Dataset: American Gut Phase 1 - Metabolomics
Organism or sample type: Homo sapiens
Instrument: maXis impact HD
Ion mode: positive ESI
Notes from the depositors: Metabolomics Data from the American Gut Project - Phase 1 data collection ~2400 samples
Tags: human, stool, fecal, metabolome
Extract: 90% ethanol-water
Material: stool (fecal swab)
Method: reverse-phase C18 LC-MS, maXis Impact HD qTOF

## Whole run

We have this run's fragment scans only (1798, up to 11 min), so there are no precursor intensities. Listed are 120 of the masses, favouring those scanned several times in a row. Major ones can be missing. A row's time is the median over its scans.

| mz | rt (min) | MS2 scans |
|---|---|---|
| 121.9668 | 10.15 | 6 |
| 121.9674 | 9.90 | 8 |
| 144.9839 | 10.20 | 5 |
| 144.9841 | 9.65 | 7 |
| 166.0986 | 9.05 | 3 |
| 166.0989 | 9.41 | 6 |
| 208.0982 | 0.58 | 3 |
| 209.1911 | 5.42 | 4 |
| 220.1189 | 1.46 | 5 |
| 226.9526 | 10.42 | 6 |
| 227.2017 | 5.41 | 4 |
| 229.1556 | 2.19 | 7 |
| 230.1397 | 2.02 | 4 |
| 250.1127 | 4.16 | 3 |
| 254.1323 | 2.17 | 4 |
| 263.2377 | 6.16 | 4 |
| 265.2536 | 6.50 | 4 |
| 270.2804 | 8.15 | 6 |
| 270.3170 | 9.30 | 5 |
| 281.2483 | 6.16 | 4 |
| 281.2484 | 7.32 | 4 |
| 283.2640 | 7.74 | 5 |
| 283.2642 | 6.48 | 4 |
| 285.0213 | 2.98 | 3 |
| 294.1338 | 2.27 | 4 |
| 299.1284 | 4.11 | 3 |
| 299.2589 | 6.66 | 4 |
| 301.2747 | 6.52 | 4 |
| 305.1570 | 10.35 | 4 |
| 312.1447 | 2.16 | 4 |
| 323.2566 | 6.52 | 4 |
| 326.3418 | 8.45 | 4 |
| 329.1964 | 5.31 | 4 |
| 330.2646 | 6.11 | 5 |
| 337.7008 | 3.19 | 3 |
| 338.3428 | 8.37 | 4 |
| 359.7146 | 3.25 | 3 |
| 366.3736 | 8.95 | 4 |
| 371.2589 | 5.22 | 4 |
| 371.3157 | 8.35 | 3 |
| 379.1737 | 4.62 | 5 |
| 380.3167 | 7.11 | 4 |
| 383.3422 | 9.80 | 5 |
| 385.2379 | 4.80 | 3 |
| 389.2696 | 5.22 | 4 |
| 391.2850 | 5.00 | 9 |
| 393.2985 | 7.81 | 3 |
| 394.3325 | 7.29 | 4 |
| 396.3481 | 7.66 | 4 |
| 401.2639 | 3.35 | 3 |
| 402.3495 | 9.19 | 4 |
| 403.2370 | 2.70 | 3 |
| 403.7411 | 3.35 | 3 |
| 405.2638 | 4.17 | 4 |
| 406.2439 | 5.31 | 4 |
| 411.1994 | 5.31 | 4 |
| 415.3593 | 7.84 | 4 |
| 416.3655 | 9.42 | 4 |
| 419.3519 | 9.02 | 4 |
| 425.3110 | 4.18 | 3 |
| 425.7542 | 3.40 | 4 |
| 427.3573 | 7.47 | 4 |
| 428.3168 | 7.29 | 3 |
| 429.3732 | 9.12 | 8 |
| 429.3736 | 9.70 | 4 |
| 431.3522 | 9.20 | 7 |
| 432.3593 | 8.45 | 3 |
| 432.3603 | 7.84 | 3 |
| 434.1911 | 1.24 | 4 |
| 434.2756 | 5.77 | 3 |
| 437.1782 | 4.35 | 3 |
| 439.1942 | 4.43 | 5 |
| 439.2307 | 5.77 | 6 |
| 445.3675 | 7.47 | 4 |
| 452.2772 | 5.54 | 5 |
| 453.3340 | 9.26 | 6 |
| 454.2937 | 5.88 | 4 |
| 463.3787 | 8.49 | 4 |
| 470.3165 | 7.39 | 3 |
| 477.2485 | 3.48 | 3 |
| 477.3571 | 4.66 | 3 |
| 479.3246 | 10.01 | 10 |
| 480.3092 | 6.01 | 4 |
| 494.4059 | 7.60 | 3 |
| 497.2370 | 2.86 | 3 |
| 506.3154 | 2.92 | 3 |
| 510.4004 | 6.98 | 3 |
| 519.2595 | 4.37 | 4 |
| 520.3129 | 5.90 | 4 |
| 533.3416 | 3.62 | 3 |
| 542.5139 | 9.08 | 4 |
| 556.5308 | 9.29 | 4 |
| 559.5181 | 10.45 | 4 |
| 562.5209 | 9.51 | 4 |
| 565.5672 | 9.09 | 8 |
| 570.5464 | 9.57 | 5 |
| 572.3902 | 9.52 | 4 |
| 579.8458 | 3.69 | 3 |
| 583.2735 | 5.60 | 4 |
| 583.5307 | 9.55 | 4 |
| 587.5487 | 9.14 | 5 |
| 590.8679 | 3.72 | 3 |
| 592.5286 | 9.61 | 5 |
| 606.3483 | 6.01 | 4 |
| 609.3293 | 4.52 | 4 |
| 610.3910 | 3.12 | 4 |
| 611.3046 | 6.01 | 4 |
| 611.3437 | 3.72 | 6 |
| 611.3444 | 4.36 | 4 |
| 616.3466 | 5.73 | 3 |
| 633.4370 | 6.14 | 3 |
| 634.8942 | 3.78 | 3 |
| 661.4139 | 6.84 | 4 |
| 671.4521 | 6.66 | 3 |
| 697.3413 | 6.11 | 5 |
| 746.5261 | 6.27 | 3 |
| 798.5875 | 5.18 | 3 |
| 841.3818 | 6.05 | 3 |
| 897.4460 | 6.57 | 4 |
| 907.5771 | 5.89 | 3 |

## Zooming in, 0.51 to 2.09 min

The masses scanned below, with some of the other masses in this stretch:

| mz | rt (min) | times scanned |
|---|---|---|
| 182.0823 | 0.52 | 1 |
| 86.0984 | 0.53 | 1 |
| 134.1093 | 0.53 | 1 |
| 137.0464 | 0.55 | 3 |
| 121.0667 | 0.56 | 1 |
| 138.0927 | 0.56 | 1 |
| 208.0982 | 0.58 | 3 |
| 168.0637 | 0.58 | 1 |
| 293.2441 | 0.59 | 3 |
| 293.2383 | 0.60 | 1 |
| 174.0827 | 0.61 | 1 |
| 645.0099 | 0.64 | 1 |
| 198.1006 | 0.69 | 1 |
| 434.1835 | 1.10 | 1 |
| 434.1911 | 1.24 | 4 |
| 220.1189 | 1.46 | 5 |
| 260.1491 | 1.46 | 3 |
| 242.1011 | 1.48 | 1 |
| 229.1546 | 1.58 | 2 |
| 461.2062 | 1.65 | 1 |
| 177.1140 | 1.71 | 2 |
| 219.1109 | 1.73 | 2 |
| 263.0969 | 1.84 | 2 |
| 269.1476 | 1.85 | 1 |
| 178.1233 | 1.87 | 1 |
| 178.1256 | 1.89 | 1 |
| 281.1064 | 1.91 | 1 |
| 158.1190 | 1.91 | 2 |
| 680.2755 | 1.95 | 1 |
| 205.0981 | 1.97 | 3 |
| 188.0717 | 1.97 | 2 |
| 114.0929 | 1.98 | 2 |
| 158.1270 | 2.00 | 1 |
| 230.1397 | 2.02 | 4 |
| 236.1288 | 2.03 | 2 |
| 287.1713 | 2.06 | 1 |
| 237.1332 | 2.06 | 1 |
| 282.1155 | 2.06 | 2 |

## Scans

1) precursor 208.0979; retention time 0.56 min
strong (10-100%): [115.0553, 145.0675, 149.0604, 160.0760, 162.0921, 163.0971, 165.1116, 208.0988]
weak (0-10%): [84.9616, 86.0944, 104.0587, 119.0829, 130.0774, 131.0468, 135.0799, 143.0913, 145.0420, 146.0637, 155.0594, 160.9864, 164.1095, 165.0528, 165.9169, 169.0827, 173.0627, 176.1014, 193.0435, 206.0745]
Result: Ion C11H14NO3+, likely [M+H]+ of C11H13NO3; structure open. Estimated probability 0.83.
Peak formulas, by exact mass: 208.0988: C11H14NO3+ (precursor) | 162.0921: C10H12NO+ (loss of CH2O2) | 155.0594: C7H9NO3+• | 149.0604: C9H9O2+ (loss of C2H5NO) | 115.0553: C9H7+ (loss of C2H7NO3)

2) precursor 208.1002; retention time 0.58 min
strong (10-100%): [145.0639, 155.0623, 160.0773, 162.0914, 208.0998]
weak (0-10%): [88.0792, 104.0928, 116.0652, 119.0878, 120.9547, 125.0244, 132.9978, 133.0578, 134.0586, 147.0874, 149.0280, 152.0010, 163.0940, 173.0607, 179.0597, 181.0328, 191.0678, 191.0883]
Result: Neutral losses: C3H9N to 149.0280. No formula scored well. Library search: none.

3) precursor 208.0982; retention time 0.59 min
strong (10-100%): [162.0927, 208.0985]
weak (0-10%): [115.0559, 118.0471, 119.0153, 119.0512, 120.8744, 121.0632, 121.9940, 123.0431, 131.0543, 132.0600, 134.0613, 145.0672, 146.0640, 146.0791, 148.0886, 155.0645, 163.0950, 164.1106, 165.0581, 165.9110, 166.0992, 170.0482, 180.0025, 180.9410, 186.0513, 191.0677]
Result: Ion C11H14NO3+, likely [M+H]+ of C11H13NO3; structure open. Estimated probability 0.76.
Peak formulas, by exact mass: 208.0985: C11H14NO3+ (precursor) | 162.0927: C10H12NO+ (loss of CH2O2) | 134.0613: C8H8NO+ (loss of C3H6O2) | 115.0559: C9H7+ (loss of C2H7NO3)

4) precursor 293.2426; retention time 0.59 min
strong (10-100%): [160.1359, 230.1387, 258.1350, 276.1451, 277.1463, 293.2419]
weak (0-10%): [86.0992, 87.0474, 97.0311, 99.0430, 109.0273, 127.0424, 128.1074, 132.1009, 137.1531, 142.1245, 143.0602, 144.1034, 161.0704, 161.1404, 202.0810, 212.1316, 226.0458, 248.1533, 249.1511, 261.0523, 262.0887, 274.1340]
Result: No formula scored well. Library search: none.

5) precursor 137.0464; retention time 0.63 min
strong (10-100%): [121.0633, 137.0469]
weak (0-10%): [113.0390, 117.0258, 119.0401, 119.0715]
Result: Ion formula probably C5H5N4O+.

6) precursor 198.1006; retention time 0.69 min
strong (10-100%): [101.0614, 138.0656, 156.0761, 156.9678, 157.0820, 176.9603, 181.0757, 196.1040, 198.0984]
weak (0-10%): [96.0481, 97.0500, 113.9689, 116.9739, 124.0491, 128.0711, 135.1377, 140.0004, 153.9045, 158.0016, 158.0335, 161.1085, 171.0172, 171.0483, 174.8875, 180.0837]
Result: Neutral losses: NH3 to 181.0757. Low-mass fragments fit 161.1085 C10H13N2+. No formula scored well. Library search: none.

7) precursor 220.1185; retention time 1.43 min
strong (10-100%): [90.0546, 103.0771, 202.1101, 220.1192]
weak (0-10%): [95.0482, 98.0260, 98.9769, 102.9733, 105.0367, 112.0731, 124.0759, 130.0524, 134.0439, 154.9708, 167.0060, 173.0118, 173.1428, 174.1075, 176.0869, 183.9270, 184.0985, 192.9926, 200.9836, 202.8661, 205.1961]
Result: Ion C9H18NO5+, likely [M+H]+ of C9H17NO5; structure open.

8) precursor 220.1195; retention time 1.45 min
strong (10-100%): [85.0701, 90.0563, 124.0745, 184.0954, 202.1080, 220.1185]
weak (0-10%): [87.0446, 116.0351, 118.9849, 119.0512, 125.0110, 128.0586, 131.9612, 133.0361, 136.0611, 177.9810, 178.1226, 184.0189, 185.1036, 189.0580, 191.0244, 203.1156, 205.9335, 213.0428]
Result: The ion is C9H18NO5+.

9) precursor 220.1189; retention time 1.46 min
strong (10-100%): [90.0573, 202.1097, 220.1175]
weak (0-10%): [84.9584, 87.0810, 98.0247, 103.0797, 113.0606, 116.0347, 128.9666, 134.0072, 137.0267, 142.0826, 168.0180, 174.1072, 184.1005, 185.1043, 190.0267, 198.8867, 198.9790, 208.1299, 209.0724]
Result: Neutral losses: H2O to 202.1097. Low-mass fragments fit 116.0347 C4H6NO3+. No formula scored well. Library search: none.

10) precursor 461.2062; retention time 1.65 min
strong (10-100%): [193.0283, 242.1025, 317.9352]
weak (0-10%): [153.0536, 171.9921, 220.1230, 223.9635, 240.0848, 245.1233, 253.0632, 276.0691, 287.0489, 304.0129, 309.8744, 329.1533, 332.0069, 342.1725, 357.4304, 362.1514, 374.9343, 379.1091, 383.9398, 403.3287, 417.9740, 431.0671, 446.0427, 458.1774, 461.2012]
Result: Ion formula probably C25H30N2NaO5+. Estimated probability 0.53.
Peak formulas, by exact mass: 342.1725: C20H24NO4+ | 276.0691: C17H10NO3+ | 242.1025: C9H17NNaO5+ | 193.0283: C11H6NaO2+ | 153.0536: C6H10NaO3+

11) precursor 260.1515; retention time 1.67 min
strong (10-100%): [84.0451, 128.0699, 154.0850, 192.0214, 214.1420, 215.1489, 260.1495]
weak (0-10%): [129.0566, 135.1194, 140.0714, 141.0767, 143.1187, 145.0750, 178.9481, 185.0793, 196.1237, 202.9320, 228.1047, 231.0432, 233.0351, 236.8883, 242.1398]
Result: Low-mass fragments fit 129.0566 C6H9O3+, 84.0451 C4H6NO+. No formula scored well. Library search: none.

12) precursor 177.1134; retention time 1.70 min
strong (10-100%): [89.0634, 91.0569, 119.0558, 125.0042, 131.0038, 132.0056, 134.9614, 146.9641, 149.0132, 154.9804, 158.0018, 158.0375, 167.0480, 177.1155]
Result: Ion formula probably C8H17O4+. Possibly formed in the source. Some main peaks are unassigned, so the spectrum may be mixed.

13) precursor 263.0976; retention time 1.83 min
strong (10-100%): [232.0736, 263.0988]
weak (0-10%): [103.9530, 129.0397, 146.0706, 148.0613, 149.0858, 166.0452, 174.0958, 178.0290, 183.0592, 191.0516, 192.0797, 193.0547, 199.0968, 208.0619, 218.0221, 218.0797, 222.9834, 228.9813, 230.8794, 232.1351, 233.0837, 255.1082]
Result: Ion formula probably C12H15N4OS+.

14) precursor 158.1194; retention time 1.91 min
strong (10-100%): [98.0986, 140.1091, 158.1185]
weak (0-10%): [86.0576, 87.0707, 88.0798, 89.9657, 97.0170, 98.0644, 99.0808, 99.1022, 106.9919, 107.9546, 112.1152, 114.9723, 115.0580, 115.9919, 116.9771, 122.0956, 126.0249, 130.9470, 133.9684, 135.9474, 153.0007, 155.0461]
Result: Neutral losses: H2O to 140.1091, CH2O2 to 112.1152, C2H4O2 to 98.0986. No formula scored well. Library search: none.

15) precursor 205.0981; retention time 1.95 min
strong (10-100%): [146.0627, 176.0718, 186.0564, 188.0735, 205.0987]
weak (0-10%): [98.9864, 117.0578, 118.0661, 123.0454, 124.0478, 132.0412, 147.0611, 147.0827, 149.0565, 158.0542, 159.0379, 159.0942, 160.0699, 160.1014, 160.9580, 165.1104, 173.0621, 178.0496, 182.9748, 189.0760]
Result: The ion is C11H13N2O2+. This scan alone may not settle the call.

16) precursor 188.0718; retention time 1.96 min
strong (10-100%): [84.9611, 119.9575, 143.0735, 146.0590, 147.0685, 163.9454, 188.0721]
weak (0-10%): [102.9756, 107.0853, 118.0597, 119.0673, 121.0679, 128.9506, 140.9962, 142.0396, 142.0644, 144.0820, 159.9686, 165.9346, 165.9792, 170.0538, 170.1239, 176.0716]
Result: Ion formula probably C11H10NO2+.

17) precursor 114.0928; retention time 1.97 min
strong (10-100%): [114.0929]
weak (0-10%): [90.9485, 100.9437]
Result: Likely inorganic or metal-containing ion. Estimated probability 0.80.

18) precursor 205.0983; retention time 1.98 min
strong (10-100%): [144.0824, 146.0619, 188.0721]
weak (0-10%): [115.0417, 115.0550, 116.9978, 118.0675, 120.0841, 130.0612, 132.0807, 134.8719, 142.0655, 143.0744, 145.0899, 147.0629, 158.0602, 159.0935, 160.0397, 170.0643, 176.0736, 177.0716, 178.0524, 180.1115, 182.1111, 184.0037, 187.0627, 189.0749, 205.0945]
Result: [M+H]+ of C11H12N2O2, probably Tryptophan, NC(Cc1c[nH]c2ccccc12)C(=O)O. Estimated probability 0.82.
Peak formulas, by exact mass: 188.0721: C11H10NO2+ (loss of NH3) | 159.0935: C10H11N2+ tryptophan immonium | 146.0619: C9H8NO+ (loss of C2H5NO) | 144.0824: C10H10N+ (loss of CH3NO2)
Chance of each structure for C11H12N2O2 [M+H]+: Tryptophan, NC(Cc1c[nH]c2ccccc12)C(=O)O, p=82% | none of these, p=18%

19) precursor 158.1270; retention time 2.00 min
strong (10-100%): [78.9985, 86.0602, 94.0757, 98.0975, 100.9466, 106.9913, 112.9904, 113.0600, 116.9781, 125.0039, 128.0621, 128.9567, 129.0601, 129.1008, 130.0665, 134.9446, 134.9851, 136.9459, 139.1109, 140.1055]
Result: Low-mass fragments fit 86.0602 C4H8NO+. No formula scored well. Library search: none.

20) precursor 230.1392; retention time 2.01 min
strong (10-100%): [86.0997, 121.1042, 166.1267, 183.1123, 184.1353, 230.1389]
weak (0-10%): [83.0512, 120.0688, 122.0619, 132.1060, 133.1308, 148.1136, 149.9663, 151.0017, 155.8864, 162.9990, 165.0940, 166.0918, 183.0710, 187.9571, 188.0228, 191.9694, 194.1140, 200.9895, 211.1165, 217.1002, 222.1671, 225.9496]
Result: Neutral losses: CH2O2 to 184.1353. No formula scored well. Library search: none.

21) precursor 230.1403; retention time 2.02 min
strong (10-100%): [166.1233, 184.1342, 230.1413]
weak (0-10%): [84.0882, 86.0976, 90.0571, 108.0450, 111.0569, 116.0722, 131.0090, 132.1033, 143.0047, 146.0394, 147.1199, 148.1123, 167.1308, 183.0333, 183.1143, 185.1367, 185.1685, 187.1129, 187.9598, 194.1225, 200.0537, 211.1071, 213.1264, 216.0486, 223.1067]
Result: Ion C11H20NO4+, likely [M+H]+ of C11H19NO4; structure open. This scan alone may not settle the call. Estimated probability 0.90.
Peak formulas, by exact mass: 230.1413: C11H20NO4+ (precursor) | 184.1342: C10H18NO2+ (loss of CH2O2) | 166.1233: C10H16NO+ (loss of CH2O2 + H2O) | 132.1033: C6H14NO2+ (loss of C5H6O2) | 116.0722: C5H10NO2+ | 108.0450: C6H6NO+ | 86.0976: C5H12N+

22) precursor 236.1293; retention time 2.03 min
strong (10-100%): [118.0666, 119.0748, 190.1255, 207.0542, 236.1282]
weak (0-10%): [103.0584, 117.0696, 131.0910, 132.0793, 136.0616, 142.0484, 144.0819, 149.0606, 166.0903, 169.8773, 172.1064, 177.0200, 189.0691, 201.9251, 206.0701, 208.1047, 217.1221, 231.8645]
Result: Ion formula probably C13H18NO3+.

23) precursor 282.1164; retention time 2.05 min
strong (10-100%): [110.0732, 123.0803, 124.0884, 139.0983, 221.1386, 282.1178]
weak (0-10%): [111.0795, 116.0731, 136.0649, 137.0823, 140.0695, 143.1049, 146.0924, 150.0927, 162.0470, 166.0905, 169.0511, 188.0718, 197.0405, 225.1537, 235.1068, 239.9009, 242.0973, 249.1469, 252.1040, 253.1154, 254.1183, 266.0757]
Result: Low-mass fragments fit 150.0927 C9H12NO+, 139.0983 C6H11N4+. No formula scored well. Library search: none.

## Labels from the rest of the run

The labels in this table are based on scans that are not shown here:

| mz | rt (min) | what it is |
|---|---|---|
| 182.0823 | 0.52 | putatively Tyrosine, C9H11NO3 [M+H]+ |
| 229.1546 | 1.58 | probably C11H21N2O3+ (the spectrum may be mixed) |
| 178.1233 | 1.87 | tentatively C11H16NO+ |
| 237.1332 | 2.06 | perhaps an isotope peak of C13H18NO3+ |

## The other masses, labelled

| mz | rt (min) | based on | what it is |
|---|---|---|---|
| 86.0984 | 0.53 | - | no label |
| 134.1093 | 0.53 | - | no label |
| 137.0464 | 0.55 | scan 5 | tentatively C5H5N4O+ |
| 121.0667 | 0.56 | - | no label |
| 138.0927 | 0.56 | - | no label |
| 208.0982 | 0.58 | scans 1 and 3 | probably C11H13NO3 [M+H]+ |
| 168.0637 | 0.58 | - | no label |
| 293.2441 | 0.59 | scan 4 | no label |
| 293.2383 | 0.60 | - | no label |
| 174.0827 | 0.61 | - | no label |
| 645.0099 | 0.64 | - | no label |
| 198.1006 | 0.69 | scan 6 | no label |
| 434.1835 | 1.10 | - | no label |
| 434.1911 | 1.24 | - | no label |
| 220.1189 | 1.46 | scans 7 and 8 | probably C9H17NO5 [M+H]+ |
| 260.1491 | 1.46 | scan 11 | no label |
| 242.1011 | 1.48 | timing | probably [M+Na]+ of the molecule that gives 220.1189 (C9H17NO5) |
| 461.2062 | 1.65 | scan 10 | tentatively C25H30N2NaO5+ |
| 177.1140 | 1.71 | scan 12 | tentatively C8H17O4+ (the spectrum may be mixed) |
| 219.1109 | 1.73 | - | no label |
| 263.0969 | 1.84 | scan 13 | tentatively C12H15N4OS+ |
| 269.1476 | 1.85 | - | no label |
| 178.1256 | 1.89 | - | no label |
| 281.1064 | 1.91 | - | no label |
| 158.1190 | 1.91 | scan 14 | no label |
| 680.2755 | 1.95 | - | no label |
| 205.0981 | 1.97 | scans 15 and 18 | likely Tryptophan, C11H12N2O2 [M+H]+ |
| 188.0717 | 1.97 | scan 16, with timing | probably [M+H-NH3]+ of the molecule that gives 205.0981 (likely Tryptophan) |
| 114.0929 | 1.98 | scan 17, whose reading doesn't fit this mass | no label |
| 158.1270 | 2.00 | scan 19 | no label |
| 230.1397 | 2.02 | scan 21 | probably C11H19NO4 [M+H]+ |
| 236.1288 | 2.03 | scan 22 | tentatively C13H18NO3+ |
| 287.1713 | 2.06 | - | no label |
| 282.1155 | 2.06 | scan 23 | no label |

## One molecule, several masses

- At 1.46 min, 2 masses probably come from one molecule, C9H17NO5: 220.1189 [M+H]+ and 242.1011 [M+Na]+.
- At 1.97 min, 2 masses probably come from one molecule, likely Tryptophan (C11H12N2O2): 205.0981 [M+H]+ and 188.0717 [M+H-NH3]+.